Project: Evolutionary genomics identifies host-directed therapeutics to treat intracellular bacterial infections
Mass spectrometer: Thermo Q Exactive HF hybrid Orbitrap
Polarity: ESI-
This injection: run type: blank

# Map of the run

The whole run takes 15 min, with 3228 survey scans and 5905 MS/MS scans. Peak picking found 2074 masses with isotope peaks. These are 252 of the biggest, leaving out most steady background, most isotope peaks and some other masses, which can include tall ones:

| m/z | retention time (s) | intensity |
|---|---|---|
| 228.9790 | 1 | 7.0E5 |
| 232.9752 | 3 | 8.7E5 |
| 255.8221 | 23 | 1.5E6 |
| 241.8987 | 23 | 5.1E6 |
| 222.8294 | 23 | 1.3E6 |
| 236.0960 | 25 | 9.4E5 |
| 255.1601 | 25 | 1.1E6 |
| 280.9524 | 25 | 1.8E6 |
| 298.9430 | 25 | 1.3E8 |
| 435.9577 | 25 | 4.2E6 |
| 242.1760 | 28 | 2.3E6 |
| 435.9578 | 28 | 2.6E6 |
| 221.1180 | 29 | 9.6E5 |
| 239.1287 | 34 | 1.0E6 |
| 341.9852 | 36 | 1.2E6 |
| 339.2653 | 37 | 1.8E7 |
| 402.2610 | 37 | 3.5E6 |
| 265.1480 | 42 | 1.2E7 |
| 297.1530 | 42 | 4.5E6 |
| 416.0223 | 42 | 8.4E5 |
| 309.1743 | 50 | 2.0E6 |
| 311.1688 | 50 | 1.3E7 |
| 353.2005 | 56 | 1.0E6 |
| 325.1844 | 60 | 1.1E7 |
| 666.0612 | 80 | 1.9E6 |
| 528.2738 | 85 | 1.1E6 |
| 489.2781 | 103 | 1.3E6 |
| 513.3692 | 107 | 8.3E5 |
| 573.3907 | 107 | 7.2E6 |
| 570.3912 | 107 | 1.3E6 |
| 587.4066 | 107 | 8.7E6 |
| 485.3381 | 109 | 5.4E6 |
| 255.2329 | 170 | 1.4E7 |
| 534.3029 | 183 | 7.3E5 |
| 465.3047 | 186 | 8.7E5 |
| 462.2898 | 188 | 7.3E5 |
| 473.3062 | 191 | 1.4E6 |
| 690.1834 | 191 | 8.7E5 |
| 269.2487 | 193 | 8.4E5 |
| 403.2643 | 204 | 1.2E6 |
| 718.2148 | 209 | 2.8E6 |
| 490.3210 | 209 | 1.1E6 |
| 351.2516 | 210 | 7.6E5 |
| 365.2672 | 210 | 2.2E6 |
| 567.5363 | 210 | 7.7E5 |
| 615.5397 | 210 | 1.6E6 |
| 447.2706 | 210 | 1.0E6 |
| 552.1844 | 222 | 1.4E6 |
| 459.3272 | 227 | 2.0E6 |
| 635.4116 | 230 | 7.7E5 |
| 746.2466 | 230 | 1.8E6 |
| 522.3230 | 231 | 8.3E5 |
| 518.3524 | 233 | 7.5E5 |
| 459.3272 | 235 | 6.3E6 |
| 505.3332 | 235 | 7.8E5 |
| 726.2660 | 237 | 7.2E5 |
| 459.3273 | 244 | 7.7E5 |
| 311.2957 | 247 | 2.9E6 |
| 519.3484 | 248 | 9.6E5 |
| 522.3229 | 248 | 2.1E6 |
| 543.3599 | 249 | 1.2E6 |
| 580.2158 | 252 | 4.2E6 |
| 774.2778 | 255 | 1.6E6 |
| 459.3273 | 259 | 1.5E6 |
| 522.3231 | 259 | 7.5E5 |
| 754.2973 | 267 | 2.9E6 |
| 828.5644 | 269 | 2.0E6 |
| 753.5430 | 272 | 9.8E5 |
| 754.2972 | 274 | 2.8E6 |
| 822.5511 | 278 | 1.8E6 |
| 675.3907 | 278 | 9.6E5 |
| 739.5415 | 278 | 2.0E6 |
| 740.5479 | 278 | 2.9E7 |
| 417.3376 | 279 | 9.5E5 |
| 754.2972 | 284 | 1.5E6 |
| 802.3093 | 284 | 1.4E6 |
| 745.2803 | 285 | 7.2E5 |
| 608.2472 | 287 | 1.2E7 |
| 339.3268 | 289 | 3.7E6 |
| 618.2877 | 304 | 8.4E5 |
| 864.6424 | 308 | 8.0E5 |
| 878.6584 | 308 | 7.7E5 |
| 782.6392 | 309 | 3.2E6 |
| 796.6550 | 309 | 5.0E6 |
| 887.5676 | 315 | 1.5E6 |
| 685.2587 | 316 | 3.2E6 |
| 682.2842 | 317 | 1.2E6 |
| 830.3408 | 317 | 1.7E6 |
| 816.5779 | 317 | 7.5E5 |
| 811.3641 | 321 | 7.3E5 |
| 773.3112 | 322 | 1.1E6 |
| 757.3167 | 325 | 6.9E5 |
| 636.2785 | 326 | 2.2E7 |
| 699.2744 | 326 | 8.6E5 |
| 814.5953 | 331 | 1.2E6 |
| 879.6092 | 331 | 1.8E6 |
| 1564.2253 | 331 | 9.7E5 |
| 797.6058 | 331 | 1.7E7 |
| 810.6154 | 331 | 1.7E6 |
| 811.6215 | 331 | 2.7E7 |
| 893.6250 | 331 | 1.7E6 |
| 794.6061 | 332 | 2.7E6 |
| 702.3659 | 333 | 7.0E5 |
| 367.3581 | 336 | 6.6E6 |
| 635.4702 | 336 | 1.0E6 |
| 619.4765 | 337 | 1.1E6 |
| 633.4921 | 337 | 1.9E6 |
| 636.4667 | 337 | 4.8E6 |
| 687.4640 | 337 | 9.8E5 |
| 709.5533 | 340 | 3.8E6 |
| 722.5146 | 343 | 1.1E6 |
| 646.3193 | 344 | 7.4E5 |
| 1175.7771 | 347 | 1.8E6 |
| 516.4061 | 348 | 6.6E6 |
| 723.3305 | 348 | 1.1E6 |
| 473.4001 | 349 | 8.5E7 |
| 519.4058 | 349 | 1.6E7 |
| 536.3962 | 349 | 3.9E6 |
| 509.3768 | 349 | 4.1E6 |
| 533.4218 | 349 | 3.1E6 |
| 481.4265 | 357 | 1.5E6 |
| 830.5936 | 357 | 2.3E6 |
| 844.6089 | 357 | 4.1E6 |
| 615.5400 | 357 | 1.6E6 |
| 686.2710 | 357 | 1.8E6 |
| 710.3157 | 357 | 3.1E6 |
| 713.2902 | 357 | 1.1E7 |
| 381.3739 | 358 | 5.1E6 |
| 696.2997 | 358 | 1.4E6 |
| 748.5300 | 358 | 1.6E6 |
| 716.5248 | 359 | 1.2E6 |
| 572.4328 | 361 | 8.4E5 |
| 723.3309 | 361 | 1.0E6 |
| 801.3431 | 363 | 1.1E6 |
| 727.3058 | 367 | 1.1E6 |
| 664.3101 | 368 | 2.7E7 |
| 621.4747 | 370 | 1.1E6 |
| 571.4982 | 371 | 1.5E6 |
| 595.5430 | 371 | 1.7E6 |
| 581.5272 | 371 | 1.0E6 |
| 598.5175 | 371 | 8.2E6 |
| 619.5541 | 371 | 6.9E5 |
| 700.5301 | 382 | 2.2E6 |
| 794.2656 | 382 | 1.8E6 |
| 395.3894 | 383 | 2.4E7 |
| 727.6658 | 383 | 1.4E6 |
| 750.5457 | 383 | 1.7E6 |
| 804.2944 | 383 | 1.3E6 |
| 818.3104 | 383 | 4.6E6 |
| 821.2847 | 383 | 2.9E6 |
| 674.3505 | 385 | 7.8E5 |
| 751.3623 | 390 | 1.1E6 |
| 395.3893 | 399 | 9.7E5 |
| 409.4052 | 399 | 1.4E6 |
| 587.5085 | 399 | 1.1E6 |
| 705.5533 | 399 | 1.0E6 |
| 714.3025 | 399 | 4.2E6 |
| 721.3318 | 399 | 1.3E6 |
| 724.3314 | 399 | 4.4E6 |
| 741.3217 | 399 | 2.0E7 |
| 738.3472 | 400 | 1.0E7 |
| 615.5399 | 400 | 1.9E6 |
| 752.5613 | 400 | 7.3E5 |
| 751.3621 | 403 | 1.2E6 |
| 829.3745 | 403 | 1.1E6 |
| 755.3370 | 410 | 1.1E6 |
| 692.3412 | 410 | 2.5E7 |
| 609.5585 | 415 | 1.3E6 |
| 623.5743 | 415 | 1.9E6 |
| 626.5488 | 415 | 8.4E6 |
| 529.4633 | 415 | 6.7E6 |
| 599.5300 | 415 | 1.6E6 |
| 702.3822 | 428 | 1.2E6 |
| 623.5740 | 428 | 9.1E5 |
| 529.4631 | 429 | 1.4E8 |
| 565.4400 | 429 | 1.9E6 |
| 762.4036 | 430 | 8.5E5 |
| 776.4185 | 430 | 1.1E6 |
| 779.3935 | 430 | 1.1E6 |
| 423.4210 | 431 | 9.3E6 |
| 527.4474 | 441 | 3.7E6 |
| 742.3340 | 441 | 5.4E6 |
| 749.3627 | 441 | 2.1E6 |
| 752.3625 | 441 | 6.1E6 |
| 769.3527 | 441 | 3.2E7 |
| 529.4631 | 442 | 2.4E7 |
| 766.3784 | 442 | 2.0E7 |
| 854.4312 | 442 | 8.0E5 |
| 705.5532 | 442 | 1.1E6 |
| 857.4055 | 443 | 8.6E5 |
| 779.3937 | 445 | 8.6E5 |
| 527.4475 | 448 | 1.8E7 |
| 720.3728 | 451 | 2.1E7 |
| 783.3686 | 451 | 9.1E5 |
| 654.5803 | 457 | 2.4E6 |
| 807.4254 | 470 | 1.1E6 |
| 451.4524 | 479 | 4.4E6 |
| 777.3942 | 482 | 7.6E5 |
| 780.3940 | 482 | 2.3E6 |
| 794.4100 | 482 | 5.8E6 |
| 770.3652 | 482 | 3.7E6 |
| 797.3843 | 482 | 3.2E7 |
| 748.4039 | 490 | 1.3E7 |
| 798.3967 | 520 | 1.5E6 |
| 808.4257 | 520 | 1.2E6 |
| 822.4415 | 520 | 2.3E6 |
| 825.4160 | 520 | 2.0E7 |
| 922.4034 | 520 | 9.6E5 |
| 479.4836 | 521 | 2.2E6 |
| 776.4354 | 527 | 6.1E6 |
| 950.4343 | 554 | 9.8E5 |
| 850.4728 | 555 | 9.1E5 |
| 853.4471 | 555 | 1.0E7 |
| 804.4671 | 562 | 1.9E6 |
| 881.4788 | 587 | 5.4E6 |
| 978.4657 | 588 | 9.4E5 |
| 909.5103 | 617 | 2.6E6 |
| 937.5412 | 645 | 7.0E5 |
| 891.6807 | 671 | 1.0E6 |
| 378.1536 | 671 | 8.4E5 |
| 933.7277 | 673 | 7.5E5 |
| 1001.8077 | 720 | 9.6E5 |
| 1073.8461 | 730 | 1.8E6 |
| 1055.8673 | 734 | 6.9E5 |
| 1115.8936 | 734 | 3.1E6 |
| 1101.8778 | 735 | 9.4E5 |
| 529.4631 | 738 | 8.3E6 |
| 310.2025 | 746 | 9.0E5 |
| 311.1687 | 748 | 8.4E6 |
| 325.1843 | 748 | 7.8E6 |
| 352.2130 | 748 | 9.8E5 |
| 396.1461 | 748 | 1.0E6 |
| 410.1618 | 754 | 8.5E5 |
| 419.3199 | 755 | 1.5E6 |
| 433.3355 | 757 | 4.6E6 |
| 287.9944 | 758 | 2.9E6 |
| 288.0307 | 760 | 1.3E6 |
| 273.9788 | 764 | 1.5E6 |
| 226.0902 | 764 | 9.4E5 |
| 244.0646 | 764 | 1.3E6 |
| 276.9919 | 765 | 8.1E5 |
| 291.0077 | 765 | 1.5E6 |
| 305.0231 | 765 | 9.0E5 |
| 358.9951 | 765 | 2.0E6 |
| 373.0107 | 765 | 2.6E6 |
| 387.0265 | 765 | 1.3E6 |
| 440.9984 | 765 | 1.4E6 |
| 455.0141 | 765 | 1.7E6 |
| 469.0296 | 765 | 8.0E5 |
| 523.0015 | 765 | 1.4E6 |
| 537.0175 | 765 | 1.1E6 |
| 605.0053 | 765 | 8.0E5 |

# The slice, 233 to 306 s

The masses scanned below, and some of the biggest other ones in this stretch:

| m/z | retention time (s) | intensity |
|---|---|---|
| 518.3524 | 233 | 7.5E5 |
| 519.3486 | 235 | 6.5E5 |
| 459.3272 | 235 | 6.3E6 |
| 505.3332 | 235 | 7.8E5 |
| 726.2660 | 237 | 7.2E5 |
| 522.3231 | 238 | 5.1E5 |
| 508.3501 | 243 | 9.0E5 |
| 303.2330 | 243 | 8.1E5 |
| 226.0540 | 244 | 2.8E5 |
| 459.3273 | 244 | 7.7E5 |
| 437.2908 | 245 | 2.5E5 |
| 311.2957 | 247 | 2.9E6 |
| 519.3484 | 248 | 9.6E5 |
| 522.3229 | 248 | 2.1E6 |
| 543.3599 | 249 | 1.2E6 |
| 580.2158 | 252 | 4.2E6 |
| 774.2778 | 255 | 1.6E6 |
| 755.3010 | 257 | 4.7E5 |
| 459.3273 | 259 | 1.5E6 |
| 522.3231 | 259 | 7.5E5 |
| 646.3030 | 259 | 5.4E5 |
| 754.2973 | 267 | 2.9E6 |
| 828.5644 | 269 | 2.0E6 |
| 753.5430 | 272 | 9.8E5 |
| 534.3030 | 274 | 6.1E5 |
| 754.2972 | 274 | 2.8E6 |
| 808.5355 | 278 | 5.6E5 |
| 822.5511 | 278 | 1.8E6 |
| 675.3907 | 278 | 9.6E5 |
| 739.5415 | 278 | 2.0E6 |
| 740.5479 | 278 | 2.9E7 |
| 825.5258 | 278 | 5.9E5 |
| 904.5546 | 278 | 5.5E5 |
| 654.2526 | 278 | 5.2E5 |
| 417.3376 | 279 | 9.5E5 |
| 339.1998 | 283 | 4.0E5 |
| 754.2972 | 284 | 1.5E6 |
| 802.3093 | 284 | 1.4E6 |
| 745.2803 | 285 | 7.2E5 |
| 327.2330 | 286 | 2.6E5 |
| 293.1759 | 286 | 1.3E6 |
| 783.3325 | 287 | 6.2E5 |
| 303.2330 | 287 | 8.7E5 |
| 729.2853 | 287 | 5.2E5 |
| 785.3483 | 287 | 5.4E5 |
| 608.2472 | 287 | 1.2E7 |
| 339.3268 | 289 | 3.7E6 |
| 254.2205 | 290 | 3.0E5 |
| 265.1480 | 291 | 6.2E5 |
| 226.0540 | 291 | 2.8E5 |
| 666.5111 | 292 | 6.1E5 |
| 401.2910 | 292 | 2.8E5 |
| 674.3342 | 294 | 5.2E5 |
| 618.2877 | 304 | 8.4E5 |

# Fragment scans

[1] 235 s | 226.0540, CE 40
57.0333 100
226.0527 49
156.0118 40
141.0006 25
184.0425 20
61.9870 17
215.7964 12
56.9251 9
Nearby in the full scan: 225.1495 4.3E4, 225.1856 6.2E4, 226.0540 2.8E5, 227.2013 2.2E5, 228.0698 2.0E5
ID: The ion is C10H12NO3S-. A better scan would help confirm this.

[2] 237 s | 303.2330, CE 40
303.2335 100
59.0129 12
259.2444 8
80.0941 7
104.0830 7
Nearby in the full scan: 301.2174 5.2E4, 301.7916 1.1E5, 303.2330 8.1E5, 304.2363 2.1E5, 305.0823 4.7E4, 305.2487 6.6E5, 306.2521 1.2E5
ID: Likely formula C20H32O2 ([M-H]-, ion C20H31O2-).

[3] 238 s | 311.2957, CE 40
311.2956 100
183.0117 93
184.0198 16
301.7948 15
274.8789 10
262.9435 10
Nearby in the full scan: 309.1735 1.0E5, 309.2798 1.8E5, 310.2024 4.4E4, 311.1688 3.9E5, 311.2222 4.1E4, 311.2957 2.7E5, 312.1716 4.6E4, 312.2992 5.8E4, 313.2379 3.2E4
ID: The ion is C20H39O2-. The spectrum may be mixed.

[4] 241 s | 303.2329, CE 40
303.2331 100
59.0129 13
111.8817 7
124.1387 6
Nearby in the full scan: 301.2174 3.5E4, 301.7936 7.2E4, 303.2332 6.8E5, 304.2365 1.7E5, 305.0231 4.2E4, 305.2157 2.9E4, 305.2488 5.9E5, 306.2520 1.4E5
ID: Tentative composition C20H31O2-.

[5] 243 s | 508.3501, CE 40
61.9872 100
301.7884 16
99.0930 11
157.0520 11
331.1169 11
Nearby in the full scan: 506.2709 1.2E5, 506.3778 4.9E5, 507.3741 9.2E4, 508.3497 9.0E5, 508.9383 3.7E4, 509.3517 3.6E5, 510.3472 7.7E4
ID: Unassigned.

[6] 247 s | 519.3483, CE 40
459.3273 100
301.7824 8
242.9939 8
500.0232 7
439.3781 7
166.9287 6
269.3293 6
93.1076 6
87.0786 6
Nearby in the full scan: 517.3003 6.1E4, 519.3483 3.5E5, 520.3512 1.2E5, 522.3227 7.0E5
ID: Tentative composition C34H47O4-. Estimated probability 0.65.

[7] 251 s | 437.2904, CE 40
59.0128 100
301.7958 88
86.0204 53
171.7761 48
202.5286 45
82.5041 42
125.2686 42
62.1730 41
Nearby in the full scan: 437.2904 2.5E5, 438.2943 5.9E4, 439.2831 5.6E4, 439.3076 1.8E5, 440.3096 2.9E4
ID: Tentative composition C25H41O6-. Much of the strong signal is not assigned to this ion.

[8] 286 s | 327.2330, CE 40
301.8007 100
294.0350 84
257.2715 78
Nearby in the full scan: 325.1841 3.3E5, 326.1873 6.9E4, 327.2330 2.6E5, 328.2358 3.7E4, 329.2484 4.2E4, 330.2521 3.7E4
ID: Tentative composition C22H31O2-. Possibly formed in the source. Much of the strong signal is not assigned to this ion.

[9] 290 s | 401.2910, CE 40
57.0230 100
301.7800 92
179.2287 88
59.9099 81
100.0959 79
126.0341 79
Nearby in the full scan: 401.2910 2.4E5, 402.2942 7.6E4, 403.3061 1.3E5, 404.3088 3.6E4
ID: Tentative composition C22H41O6-. Much of the strong signal is not assigned to this ion.

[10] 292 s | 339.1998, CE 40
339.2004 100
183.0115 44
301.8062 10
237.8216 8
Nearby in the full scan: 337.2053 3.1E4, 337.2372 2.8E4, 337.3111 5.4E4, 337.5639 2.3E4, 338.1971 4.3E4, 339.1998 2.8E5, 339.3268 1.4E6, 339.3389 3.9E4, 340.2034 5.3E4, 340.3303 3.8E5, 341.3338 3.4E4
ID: Tentative composition C19H31O3S-. Estimated probability 0.62. The spectrum may be mixed.
Ranked candidates for C19H32O3S [M-H]-: 4-tridecan-3-ylbenzenesulfonic acid, CCCCCCCCCCC(CC)c1ccc(S(=O)(=O)O)cc1: 9% | 4-(5-methyldodecan-3-yl)benzenesulfonic acid, CCCCCCCC(C)CC(CC)c1ccc(S(=O)(=O)O)cc1: 4% | not listed: 87%

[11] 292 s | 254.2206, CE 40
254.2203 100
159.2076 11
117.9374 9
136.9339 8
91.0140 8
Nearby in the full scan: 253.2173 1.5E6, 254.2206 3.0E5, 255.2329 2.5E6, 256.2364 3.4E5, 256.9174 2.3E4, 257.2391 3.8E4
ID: Tentative composition C16H29O2-. What was isolated is the M+1 isotope of that ion.

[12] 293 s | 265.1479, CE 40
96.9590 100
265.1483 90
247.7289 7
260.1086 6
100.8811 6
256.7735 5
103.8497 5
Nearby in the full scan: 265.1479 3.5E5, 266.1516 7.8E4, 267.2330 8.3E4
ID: Tentative composition C12H25O4S-.

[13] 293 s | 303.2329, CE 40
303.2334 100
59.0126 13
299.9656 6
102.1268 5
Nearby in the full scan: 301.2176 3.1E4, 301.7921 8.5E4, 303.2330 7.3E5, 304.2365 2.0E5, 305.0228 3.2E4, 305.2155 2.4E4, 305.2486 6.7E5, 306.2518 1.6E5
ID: Tentative composition C20H31O2-.

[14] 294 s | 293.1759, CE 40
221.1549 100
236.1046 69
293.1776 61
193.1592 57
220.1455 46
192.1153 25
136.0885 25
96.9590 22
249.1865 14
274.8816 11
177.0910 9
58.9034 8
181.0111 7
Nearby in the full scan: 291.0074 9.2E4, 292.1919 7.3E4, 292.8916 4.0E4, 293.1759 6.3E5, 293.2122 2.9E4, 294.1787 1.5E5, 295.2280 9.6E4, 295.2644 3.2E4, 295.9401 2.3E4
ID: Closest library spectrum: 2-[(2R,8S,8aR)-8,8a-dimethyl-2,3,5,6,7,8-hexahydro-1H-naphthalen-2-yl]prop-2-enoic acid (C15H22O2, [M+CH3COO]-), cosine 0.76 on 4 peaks; too weak to name it. Ranked ion formulas (unconfirmed): C17H25O4- 0.89. Neutral losses: CO2 to 249.1865.

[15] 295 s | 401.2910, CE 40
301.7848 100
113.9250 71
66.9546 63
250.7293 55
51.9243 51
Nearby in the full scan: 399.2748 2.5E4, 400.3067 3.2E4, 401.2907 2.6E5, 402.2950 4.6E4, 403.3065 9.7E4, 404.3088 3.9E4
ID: Tentative composition C22H41O6-. Much of the strong signal is not assigned to this ion.

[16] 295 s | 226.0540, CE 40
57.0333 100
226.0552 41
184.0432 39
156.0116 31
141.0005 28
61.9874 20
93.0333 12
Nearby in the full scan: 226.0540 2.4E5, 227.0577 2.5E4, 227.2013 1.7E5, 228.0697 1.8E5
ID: The ion is C10H12NO3S-. A better scan would help confirm this.

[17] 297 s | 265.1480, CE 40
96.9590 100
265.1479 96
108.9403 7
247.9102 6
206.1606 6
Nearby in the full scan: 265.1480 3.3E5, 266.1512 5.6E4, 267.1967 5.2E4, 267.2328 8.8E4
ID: The ion is C12H25O4S-. A better scan would help confirm this.

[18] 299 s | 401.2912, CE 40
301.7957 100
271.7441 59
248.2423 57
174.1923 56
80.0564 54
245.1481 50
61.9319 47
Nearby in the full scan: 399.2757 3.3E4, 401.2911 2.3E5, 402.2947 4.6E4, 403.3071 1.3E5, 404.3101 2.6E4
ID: Tentative composition C22H41O6-. Much of the strong signal is not assigned to this ion.

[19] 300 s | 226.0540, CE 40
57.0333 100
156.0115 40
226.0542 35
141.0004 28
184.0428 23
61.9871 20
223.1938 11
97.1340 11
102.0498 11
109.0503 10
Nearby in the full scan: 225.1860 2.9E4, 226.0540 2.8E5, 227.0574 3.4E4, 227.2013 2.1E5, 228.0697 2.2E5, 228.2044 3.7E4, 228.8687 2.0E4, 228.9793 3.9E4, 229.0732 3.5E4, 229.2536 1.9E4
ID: Tentative composition C10H12NO3S-. This spectrum alone may not be enough to confirm it.

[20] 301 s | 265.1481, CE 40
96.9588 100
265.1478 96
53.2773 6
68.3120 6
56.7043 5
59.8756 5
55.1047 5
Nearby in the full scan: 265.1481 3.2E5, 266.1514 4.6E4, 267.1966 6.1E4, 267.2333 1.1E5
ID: The ion is C12H25O4S-. A better scan would help confirm this.

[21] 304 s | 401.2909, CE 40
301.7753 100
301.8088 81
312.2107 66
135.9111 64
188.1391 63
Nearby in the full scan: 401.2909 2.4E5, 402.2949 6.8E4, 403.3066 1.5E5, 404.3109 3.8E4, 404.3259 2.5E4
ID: Tentative composition C22H41O6-. Much of the strong signal is not assigned to this ion.

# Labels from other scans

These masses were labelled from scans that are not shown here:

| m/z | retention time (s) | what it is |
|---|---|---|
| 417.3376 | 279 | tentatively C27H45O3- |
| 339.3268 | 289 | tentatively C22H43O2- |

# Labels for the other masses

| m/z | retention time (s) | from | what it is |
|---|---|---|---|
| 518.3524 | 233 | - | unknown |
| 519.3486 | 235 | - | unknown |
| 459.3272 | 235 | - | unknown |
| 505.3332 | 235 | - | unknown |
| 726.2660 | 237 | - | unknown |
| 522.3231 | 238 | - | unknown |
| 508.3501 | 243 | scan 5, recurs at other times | unknown (perhaps background, or a peak's tail) |
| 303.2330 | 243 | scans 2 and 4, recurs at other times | probably C20H32O2 [M-H]- (perhaps background, or a peak's tail) |
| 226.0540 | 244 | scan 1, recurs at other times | probably C10H12NO3S- (perhaps background, or a peak's tail) |
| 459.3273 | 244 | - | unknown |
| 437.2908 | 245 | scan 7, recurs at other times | tentatively C25H41O6- (the spectrum may be mixed) (perhaps background, or a peak's tail) |
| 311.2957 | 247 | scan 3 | probably C20H39O2- (the spectrum may be mixed) |
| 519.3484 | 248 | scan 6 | tentatively C34H47O4- |
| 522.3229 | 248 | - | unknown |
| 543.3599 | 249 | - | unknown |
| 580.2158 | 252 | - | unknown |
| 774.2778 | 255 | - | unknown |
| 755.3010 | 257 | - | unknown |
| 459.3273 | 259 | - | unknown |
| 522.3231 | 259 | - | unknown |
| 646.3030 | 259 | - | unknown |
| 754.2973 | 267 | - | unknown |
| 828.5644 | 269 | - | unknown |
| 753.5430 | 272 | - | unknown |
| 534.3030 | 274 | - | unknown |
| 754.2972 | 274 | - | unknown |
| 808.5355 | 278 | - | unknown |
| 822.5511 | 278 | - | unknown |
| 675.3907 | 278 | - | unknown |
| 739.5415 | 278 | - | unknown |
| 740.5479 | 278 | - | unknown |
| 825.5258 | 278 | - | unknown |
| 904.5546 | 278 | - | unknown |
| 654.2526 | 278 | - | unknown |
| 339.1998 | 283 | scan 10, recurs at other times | tentatively C19H31O3S- (the spectrum may be mixed) (perhaps background, or a peak's tail) |
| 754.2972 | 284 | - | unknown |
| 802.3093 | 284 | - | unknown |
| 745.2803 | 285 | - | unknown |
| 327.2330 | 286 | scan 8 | tentatively C22H31O2- (the spectrum may be mixed) |
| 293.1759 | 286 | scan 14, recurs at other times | unknown (perhaps background, or a peak's tail) |
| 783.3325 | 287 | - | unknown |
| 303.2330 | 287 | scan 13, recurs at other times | tentatively C20H31O2- (perhaps background, or a peak's tail) |
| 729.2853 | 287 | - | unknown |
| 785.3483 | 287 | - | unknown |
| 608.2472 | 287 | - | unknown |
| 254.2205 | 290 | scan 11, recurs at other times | perhaps an isotope peak of C16H29O2- (perhaps background, or a peak's tail) |
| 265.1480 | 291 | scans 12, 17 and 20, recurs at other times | tentatively C12H25O4S- (perhaps background, or a peak's tail) |
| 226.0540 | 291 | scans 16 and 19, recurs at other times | probably C10H12NO3S- (perhaps background, or a peak's tail) |
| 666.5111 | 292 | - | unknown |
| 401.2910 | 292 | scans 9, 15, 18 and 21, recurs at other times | tentatively C22H41O6- (the spectrum may be mixed) (perhaps background, or a peak's tail) |
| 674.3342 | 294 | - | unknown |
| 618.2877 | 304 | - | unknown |